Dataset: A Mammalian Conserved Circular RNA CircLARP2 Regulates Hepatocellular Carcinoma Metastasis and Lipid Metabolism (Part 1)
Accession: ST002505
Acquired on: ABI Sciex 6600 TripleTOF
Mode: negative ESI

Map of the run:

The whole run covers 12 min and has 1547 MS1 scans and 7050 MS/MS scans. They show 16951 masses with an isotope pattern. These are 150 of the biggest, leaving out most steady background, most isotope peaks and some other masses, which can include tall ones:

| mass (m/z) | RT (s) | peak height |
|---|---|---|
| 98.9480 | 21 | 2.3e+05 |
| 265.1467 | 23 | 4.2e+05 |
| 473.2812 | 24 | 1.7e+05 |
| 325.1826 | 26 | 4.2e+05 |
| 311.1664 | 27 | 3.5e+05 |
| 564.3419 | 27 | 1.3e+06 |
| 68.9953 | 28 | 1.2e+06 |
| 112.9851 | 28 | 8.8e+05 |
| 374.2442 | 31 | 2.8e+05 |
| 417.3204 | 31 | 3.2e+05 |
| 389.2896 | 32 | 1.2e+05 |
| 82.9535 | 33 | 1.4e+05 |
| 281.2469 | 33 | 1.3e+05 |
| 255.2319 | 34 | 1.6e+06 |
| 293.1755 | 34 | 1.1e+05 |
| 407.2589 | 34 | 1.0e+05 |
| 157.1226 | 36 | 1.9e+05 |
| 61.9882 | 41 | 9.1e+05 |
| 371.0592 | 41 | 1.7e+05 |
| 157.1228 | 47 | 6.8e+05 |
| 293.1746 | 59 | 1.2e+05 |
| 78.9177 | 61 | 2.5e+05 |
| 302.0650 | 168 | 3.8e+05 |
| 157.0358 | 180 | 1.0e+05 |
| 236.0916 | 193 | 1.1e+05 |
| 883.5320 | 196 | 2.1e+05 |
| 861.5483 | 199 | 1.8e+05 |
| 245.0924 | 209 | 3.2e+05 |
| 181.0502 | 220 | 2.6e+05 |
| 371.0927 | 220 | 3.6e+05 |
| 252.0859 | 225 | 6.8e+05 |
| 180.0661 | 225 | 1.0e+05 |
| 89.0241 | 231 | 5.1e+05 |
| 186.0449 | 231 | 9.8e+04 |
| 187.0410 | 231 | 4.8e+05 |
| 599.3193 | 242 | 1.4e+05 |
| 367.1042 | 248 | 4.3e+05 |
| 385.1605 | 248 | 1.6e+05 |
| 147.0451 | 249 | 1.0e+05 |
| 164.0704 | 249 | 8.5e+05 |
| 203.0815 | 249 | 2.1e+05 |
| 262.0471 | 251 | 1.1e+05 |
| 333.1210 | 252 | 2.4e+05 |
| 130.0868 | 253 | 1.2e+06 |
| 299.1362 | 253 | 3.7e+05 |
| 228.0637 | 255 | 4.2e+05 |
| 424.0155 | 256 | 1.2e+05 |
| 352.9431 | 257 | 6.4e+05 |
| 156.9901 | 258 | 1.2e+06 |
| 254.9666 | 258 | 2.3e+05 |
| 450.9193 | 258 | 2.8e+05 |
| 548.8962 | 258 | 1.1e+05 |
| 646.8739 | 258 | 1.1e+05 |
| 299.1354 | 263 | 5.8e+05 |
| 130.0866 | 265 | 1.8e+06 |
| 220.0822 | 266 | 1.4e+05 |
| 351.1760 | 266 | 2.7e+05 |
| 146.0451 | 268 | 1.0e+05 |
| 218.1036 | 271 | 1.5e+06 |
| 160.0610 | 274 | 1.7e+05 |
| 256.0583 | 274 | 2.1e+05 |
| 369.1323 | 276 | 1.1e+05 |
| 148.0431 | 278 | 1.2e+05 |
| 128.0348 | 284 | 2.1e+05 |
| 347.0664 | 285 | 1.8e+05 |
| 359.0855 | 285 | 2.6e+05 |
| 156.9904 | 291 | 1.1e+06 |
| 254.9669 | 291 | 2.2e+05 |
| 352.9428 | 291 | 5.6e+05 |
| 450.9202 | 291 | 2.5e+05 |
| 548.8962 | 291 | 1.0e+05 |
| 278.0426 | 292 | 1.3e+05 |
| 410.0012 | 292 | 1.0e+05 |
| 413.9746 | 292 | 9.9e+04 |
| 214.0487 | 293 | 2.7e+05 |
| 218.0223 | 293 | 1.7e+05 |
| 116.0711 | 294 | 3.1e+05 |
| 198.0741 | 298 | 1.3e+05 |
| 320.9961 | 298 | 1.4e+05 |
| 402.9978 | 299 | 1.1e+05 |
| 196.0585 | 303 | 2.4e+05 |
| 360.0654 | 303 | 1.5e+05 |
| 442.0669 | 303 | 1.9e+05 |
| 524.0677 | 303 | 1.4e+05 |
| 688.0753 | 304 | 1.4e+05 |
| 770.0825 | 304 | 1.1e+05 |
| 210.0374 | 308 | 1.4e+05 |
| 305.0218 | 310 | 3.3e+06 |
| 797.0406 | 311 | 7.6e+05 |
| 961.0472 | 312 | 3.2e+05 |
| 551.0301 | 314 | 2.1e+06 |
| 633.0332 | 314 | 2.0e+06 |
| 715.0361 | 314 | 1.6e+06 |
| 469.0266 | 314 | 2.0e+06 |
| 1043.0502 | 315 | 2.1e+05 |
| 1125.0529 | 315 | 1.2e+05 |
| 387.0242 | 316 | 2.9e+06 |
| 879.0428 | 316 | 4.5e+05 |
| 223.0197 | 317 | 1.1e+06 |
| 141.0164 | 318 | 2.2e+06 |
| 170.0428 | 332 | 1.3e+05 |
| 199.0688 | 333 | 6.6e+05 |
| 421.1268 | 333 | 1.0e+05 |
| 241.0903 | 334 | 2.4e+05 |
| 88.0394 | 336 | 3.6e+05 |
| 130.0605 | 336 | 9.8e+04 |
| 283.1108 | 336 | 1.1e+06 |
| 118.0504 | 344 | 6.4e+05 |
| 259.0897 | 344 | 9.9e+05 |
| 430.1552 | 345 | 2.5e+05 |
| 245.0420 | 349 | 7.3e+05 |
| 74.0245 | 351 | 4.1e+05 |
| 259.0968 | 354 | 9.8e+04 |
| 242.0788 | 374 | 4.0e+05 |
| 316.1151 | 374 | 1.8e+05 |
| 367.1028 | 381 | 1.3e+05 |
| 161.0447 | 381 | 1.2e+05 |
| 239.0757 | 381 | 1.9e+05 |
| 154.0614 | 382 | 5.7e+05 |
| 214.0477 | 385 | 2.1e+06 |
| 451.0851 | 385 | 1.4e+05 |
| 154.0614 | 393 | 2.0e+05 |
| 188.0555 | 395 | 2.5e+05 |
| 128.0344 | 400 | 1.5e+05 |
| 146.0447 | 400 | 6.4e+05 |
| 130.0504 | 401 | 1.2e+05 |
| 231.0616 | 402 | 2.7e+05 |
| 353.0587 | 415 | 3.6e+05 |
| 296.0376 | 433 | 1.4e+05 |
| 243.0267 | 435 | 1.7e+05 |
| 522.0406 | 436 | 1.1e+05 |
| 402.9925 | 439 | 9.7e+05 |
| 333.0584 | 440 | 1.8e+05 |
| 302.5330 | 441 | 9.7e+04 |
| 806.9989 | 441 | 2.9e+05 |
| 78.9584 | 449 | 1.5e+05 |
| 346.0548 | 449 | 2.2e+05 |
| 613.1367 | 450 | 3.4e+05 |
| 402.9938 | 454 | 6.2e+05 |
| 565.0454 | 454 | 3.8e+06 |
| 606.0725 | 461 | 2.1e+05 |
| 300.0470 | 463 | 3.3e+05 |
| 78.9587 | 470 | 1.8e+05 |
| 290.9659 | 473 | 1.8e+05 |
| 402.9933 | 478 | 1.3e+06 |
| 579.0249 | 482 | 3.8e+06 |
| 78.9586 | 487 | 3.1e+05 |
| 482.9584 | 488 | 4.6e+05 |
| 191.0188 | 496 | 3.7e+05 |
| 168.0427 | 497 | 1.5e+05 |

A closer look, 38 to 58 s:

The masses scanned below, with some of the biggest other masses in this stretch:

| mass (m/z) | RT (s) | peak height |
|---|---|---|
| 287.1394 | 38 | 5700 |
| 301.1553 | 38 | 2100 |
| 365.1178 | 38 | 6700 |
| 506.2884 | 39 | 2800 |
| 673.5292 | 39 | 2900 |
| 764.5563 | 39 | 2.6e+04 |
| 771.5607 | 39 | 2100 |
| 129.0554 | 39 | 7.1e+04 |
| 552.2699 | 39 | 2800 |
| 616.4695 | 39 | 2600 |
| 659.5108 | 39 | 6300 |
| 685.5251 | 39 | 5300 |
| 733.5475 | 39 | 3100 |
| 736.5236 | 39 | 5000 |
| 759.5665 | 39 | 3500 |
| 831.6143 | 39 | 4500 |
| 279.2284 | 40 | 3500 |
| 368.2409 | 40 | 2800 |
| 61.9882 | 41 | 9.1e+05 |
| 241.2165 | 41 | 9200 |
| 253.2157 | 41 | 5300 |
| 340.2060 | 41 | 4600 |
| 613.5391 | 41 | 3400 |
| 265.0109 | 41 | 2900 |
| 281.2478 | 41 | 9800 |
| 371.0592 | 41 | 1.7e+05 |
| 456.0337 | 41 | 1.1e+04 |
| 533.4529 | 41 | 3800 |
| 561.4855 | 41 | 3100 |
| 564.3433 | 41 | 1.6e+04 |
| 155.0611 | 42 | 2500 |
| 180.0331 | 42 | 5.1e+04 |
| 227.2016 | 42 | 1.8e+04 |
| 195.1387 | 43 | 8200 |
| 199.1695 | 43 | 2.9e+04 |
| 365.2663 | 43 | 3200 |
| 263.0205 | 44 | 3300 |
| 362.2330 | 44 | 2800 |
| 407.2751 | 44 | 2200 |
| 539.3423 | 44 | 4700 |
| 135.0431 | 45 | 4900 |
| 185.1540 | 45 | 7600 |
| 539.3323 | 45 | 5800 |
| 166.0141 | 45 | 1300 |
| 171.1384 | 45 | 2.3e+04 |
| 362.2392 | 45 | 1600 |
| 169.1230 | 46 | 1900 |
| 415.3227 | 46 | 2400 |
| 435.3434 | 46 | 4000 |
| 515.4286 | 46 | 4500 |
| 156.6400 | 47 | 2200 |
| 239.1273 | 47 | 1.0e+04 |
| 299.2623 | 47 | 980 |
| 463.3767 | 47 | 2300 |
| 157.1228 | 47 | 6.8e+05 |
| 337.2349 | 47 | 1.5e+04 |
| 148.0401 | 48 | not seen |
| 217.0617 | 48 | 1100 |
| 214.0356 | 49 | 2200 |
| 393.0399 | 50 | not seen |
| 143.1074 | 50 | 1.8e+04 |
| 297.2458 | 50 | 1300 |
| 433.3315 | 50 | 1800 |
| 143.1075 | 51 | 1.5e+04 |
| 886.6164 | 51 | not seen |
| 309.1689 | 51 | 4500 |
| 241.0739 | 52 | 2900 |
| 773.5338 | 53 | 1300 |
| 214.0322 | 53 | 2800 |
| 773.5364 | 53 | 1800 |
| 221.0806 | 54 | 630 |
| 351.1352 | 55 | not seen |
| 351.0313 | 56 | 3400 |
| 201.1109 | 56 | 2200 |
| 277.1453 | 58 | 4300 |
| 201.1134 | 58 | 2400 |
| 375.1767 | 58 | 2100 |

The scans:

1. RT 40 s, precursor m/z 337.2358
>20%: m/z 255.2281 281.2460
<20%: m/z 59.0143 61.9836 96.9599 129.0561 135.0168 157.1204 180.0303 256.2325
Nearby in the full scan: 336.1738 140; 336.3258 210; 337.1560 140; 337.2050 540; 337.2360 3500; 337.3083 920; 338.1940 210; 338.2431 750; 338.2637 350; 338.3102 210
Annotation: Ion formula probably C18H34NaO4-. This ion alone may not settle the call.

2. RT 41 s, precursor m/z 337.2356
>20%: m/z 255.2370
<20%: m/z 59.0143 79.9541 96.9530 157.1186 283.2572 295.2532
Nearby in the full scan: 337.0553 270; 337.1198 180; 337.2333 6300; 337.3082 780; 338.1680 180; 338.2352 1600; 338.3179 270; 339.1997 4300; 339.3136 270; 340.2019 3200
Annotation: Ion formula probably C18H34NaO4-. This ion alone may not settle the call. Some main peaks are unassigned, so the spectrum may be mixed.

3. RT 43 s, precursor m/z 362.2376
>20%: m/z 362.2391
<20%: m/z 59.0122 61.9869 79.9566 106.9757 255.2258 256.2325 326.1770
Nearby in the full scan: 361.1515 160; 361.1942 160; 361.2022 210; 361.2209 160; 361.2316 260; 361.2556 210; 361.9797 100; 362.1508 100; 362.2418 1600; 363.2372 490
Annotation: Ion formula probably C18H36NO4S-. This scan alone may not settle the call.

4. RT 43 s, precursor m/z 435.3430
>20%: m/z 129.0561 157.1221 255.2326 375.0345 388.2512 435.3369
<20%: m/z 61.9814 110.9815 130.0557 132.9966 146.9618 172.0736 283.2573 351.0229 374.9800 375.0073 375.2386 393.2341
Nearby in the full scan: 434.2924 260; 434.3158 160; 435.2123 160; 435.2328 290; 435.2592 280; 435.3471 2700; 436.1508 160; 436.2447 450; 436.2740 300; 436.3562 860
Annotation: Tentative formulas, best first: C22H47N2O6- 0.27. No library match.

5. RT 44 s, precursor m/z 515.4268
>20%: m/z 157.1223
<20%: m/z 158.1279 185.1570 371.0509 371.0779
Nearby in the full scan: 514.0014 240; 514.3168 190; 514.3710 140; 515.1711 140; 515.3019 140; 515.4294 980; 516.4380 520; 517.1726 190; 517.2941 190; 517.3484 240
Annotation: Ion formula probably C30H59O6-. This scan alone may not settle the call. (p = 0.79).
Annotated peaks:
157.1223 C9H17O2-

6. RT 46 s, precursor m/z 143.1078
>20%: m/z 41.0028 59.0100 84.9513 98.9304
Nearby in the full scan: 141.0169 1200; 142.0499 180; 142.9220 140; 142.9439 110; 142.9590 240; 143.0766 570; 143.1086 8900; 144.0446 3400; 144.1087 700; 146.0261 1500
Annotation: Likely formula C8H16O2 ([M-H]-, ion C8H15O2-). Some main peaks are unassigned, so the spectrum may be mixed.

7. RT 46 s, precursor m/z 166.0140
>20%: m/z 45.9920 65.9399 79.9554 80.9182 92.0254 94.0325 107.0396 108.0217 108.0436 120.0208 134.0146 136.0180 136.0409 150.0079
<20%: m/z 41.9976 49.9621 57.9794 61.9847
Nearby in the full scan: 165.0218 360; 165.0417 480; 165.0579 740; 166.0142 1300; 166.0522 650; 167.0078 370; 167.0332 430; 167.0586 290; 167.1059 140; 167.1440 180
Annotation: Likely formula C7H5NO4 ([M-H]-, ion C7H4NO4-). Some main peaks are unassigned, so the spectrum may be mixed.

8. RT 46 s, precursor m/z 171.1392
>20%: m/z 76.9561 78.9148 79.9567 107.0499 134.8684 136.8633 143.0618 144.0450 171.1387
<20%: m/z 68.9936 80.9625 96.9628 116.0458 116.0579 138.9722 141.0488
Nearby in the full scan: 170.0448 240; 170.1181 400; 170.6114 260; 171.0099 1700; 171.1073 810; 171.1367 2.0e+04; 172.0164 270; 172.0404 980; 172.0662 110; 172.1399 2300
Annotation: Ion formula probably C10H19O2-. This scan alone may not settle the call. Some main peaks are unassigned, so the spectrum may be mixed.

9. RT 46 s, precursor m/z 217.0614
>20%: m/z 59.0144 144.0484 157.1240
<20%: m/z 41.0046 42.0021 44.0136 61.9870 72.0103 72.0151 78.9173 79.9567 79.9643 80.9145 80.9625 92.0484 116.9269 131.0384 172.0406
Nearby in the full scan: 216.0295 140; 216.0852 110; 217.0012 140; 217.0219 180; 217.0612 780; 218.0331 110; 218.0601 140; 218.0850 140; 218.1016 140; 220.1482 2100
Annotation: Ion formula probably C11H9N2O3-. Some main peaks are unassigned, so the spectrum may be mixed.

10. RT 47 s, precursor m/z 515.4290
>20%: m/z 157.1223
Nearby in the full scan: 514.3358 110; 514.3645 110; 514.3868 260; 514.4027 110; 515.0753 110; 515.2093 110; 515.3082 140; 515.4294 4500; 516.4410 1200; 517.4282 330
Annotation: Ion formula probably C30H59O6-. This scan alone may not settle the call. (p = 0.79).
Annotated peaks:
157.1223 C9H17O2-

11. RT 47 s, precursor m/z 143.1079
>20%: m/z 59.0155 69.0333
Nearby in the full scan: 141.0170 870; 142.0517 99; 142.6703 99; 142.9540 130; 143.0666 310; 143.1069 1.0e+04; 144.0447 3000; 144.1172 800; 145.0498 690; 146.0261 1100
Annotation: The ion is C8H15O2-. This scan alone may not settle the call. (p = 0.94).
Annotated peaks:
69.0333 C4H5O- (loss of C4H10O)
Ranked candidates for C8H16O2 [M-H]-:
Heptyl formate, CCCCCCCOC=O, p=0.26
something else, p=0.74

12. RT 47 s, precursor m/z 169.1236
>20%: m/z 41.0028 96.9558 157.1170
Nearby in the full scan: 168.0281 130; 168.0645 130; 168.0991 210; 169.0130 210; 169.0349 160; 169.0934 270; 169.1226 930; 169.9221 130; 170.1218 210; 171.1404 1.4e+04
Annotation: Ion formula probably C10H17O2-. Some main peaks are unassigned, so the spectrum may be mixed. The spectrum may be mixed.

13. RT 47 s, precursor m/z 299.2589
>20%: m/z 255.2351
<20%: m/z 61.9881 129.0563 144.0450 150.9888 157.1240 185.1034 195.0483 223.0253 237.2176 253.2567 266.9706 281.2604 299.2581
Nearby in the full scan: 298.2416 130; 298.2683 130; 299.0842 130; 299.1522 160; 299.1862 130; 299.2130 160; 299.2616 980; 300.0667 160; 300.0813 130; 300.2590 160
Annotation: Likely formula C18H36O3 ([M-H]-, ion C18H35O3-). (p = 0.87).
Annotated peaks:
157.1240 C9H17O2- (loss of C9H18O)
255.2351 C16H31O2- (loss of C2H4O)
299.2581 precursor
Ranked candidates for C18H36O3 [M-H]-:
2-hydroxyoctadecanoate, CCCCCCCCCCCCCCCCC(O)C(=O)O, p=0.28
something else, p=0.72

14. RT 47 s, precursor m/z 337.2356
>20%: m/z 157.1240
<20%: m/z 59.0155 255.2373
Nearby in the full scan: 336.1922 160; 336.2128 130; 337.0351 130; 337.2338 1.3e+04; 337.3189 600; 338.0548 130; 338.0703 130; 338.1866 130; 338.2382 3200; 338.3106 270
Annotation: Ion formula probably C18H34NaO4-. This ion alone may not settle the call. (p = 0.60).
Annotated peaks:
157.1240 C9H17O2- (loss of C9H17NaO2)

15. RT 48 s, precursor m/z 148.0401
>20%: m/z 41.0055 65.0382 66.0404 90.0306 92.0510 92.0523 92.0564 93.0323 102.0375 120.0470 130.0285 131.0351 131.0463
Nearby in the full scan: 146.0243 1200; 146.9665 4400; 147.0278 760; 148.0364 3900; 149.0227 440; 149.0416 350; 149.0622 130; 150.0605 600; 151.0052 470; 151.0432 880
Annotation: The ion is C8H6NO2-.

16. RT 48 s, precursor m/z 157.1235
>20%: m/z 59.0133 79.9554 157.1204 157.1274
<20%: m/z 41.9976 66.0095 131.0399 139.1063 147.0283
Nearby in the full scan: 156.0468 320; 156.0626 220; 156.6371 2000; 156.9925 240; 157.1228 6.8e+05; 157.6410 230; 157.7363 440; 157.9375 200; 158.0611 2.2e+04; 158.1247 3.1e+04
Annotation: Likely formula C9H18O2 ([M-H]-, ion C9H17O2-). (p = 0.96).
Annotated peaks:
59.0133 C2H3O2- (loss of C7H14)
Ranked candidates for C9H18O2 [M-H]-:
Heptyl acetate, CCCCCCCOC(C)=O, p=0.33
something else, p=0.67

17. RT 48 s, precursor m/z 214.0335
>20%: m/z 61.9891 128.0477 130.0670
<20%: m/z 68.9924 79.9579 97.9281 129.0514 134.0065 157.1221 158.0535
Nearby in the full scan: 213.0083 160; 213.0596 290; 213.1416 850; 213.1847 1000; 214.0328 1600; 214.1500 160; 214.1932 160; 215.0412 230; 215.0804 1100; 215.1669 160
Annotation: Tentative formulas, best first: C8H8NO6- 0.49. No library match.

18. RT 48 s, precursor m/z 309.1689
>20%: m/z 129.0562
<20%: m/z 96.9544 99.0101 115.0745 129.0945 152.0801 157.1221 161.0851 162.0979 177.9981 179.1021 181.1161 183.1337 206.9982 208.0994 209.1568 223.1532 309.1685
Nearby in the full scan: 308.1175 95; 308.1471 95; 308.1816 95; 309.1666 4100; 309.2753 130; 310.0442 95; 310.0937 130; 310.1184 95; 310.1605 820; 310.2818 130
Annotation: Ion formula probably C17H25O5-. This spectrum alone may not be enough to confirm it. (p = 0.62).
Annotated peaks:
99.0101 C4H3O3-
129.0562 C6H9O3- (loss of C11H16O2)
157.1221 C9H17O2- (loss of C8H8O3)
309.1685 precursor

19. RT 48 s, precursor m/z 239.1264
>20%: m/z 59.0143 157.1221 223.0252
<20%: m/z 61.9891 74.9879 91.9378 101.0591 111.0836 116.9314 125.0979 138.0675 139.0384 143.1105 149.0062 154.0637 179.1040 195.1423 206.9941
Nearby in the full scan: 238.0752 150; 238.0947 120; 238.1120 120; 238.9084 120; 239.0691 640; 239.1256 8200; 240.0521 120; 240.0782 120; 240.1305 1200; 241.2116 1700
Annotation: Elutes with scan 16, and together they fit one molecule, C9H18O2, as [M-H]- there and [M-H+CH3COONa]- here. From this scan alone: [M-H+HCOONa]- of C10H20O2; best candidate, uncertain: Capric acid, CCCCCCCCCC(=O)O. This ion alone may not settle the call. (p = 0.56).
Annotated peaks:
59.0143 C2H3O2- (loss of C9H17NaO2)
157.1221 C9H17O2- (loss of C2H3NaO2)
179.1040 C9H16NaO2- (loss of C2H4O2)

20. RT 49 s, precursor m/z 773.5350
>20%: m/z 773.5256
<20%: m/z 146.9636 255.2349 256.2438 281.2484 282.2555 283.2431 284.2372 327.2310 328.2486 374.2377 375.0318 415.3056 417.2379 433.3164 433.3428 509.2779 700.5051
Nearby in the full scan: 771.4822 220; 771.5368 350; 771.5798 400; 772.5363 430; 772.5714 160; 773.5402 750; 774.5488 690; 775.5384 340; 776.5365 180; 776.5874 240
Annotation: Likely formula C42H79O10P ([M-H]-, ion C42H78O10P-). (p = 0.79). Likely class: Glycerophospholipids.
Annotated peaks:
255.2349 C16H31O2-
281.2484 C18H33O2-
283.2431 C21H31-
415.3056 C23H43O6-
433.3164 C23H45O7-
433.3428 C24H50O4P-
773.5256 precursor

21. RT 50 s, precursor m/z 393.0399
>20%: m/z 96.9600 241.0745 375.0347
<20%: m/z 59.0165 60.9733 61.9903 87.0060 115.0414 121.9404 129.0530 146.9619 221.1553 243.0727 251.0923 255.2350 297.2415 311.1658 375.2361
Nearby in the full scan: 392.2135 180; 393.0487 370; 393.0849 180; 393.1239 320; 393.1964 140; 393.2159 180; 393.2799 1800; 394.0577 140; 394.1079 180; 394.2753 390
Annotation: Ion formula probably C19H14NaO6S-. This ion alone may not settle the call. Some main peaks are unassigned, so the spectrum may be mixed.

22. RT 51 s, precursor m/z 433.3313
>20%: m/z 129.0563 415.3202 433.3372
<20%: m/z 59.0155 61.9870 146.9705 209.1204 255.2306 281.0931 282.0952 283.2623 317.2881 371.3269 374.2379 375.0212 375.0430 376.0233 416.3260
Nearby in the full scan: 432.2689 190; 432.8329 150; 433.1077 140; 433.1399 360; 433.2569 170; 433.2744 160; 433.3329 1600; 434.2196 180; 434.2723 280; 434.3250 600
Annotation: Precursor loses H2O to 415.3202. Tentative formulas, best first: C27H45O4- 0.89; C22H45N2O6- 0.09. If right, neutral C27H46O4, [M-H]-. Assuming C27H45O4-: assigned product ions: 415.3202 C27H43O3-, 283.2623 C18H35O2-, 255.2306 C16H31O2-, 129.0563 C6H9O3-. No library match.

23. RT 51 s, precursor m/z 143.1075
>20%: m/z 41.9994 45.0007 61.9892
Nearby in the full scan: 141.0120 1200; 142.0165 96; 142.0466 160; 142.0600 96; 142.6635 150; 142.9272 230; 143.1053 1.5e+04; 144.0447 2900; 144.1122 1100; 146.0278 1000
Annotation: The ion is C8H15O2-. Some main peaks are unassigned, so the spectrum may be mixed.

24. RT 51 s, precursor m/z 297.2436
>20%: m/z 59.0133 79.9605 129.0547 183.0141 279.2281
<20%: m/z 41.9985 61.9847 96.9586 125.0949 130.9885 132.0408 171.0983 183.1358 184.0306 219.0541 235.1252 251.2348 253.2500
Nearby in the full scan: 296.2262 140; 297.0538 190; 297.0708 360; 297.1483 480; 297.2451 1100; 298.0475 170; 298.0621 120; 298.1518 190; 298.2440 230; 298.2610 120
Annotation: Ion formula probably C18H33O3-. This scan alone may not settle the call. The spectrum may be mixed.

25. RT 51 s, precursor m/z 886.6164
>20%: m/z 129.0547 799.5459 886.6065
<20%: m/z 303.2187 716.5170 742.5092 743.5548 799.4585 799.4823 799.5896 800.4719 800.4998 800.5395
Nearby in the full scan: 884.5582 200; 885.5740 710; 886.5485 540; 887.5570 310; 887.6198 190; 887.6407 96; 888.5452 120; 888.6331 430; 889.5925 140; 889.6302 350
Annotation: Ion formula probably C48H89NO11P-. This ion alone may not settle the call. (p = 0.64).
Annotated peaks:
129.0547 C6H9O3-
303.2187 C16H31O5-
716.5170 C39H75NO8P- (loss of C9H14O3)
799.5459 C44H80O10P- (loss of C4H9NO)
800.5395 C43H79NO10P- (loss of C5H10O)

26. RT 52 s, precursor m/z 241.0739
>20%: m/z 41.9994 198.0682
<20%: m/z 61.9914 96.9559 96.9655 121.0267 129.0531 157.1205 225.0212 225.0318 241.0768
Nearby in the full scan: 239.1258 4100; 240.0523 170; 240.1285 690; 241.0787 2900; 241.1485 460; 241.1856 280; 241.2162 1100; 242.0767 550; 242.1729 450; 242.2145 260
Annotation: The ion is C12H9N4O2-. (p = 1.00).
Annotated peaks:
41.9994 CNO- (loss of C11H9N3O)
198.0682 C11H8N3O- (loss of HNCO)

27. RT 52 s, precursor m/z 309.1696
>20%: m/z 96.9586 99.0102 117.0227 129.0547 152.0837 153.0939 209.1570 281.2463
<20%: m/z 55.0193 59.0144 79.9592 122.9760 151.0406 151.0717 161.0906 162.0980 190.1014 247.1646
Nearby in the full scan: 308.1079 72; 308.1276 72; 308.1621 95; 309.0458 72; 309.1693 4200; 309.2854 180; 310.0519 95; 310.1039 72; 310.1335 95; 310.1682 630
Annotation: Ion formula probably C17H25O5-. This spectrum alone may not be enough to confirm it. (p = 0.78).
Annotated peaks:
55.0193 C3H3O-
59.0144 C2H3O2-
99.0102 C4H3O3-
129.0547 C6H9O3- (loss of C11H16O2)
151.0406 C8H7O3- (loss of C9H18O2)

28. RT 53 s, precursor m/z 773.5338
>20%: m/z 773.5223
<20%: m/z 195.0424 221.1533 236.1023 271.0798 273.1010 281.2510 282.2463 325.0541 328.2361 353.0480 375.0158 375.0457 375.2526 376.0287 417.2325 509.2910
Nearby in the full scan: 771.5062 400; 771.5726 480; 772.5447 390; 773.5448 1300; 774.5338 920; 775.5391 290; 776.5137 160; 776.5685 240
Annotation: Ion formula probably C42H78O10P-.

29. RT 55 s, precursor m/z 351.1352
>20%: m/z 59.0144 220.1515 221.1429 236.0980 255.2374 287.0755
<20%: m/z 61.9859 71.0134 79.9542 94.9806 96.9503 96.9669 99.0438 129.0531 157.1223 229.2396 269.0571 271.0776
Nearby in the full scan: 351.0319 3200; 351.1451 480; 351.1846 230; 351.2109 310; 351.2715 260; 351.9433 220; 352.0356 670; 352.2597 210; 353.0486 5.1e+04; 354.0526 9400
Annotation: Ion formula probably C17H25ClNaO4-. This ion alone may not settle the call.

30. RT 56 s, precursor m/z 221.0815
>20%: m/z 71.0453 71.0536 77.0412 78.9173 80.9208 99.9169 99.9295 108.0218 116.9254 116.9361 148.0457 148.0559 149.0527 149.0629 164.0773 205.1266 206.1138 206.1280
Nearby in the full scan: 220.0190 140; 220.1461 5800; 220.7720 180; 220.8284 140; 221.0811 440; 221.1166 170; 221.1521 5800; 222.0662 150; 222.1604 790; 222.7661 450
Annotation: Ion formula probably C12H13O4-. The spectrum may be mixed.

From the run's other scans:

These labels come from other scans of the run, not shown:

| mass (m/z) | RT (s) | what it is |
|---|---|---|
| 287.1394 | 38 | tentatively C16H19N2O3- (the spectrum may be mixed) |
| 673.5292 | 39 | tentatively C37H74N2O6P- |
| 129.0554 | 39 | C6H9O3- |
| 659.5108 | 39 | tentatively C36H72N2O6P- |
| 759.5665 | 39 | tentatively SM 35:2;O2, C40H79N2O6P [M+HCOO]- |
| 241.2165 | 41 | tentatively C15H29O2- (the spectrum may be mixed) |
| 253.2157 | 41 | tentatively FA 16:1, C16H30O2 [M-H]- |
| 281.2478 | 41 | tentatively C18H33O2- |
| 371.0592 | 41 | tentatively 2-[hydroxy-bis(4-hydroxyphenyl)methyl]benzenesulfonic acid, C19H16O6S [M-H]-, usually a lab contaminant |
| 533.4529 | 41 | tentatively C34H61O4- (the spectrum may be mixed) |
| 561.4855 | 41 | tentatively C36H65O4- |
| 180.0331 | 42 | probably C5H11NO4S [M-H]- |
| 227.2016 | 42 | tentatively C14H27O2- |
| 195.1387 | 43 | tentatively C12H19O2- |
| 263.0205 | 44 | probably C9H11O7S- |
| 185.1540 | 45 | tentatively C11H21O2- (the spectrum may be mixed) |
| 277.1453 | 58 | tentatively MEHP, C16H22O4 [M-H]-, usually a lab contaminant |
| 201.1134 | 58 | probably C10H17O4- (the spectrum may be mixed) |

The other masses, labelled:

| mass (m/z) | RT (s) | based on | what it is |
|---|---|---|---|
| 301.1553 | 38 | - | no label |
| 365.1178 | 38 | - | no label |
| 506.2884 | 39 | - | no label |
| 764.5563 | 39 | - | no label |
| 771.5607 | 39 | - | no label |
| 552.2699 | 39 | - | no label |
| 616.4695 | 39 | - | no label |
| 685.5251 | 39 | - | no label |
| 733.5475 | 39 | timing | probably [M+CH3COO]- of the molecule that gives 673.5292 (tentatively C37H75N2O6P) |
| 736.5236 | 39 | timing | probably [M+NO3]- of the molecule that gives 673.5292 (tentatively C37H75N2O6P) |
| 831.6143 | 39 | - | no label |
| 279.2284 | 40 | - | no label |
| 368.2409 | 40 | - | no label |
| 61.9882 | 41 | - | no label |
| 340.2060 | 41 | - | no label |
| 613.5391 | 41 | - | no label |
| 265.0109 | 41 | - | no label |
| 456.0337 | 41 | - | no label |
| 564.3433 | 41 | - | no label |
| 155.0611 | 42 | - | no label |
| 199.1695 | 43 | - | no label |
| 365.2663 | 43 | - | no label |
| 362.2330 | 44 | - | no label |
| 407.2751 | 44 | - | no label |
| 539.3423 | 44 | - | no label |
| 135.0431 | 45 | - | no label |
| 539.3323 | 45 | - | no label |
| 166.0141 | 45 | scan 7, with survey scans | probably an isotope peak of 164.0172, and not the ion that its scan alone suggests |
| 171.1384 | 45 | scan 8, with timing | probably [M-H]- of the molecule that gives 239.1273 (tentatively Capric acid) |
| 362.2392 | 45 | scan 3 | tentatively C18H36NO4S- |
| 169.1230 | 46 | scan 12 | tentatively C10H17O2- (the spectrum may be mixed) |
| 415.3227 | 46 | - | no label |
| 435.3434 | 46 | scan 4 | no label |
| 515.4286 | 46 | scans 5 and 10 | tentatively C30H59O6- |
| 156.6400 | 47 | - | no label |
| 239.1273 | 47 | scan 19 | tentatively Capric acid, C10H20O2 [M-H+HCOONa]- |
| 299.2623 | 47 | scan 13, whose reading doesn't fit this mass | no label |
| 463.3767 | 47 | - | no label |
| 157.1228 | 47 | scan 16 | probably C9H18O2 [M-H]- |
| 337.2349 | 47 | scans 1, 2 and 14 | tentatively C18H34NaO4- |
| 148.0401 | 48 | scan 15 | probably C8H6NO2- (not in the survey scan, so doubtful) |
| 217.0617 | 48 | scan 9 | tentatively C11H9N2O3- (the spectrum may be mixed) |
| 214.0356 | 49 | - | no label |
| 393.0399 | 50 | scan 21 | tentatively C19H14NaO6S- (the spectrum may be mixed) (not in the survey scan, so doubtful) |
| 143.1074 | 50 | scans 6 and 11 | probably C8H16O2 [M-H]- (the spectrum may be mixed) |
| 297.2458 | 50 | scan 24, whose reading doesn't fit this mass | no label |
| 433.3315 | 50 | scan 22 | no label |
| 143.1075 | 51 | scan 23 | probably C8H15O2- (the spectrum may be mixed) |
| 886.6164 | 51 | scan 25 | tentatively C48H89NO11P- (not in the survey scan, so doubtful) |
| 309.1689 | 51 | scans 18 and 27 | tentatively C17H25O5- |
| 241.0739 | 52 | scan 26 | C12H9N4O2- |
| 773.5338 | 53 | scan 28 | tentatively C42H78O10P- |
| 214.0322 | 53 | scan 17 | no label |
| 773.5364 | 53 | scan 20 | probably C42H79O10P [M-H]- |
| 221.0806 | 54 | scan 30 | tentatively C12H13O4- (the spectrum may be mixed) |
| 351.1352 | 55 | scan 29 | tentatively C17H25ClNaO4- (not in the survey scan, so doubtful) |
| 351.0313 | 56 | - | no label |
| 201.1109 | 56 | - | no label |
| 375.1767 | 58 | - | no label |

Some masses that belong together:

- At 39 s, 3 masses probably come from one molecule, C37H75N2O6P: 673.5292 [M-H]-, 733.5475 [M+CH3COO]- and 736.5236 [M+NO3]-.
- At 47 s, 2 masses probably come from one molecule, tentatively Capric acid (C10H20O2): 239.1273 [M-H+HCOONa]- and 171.1384 [M-H]-.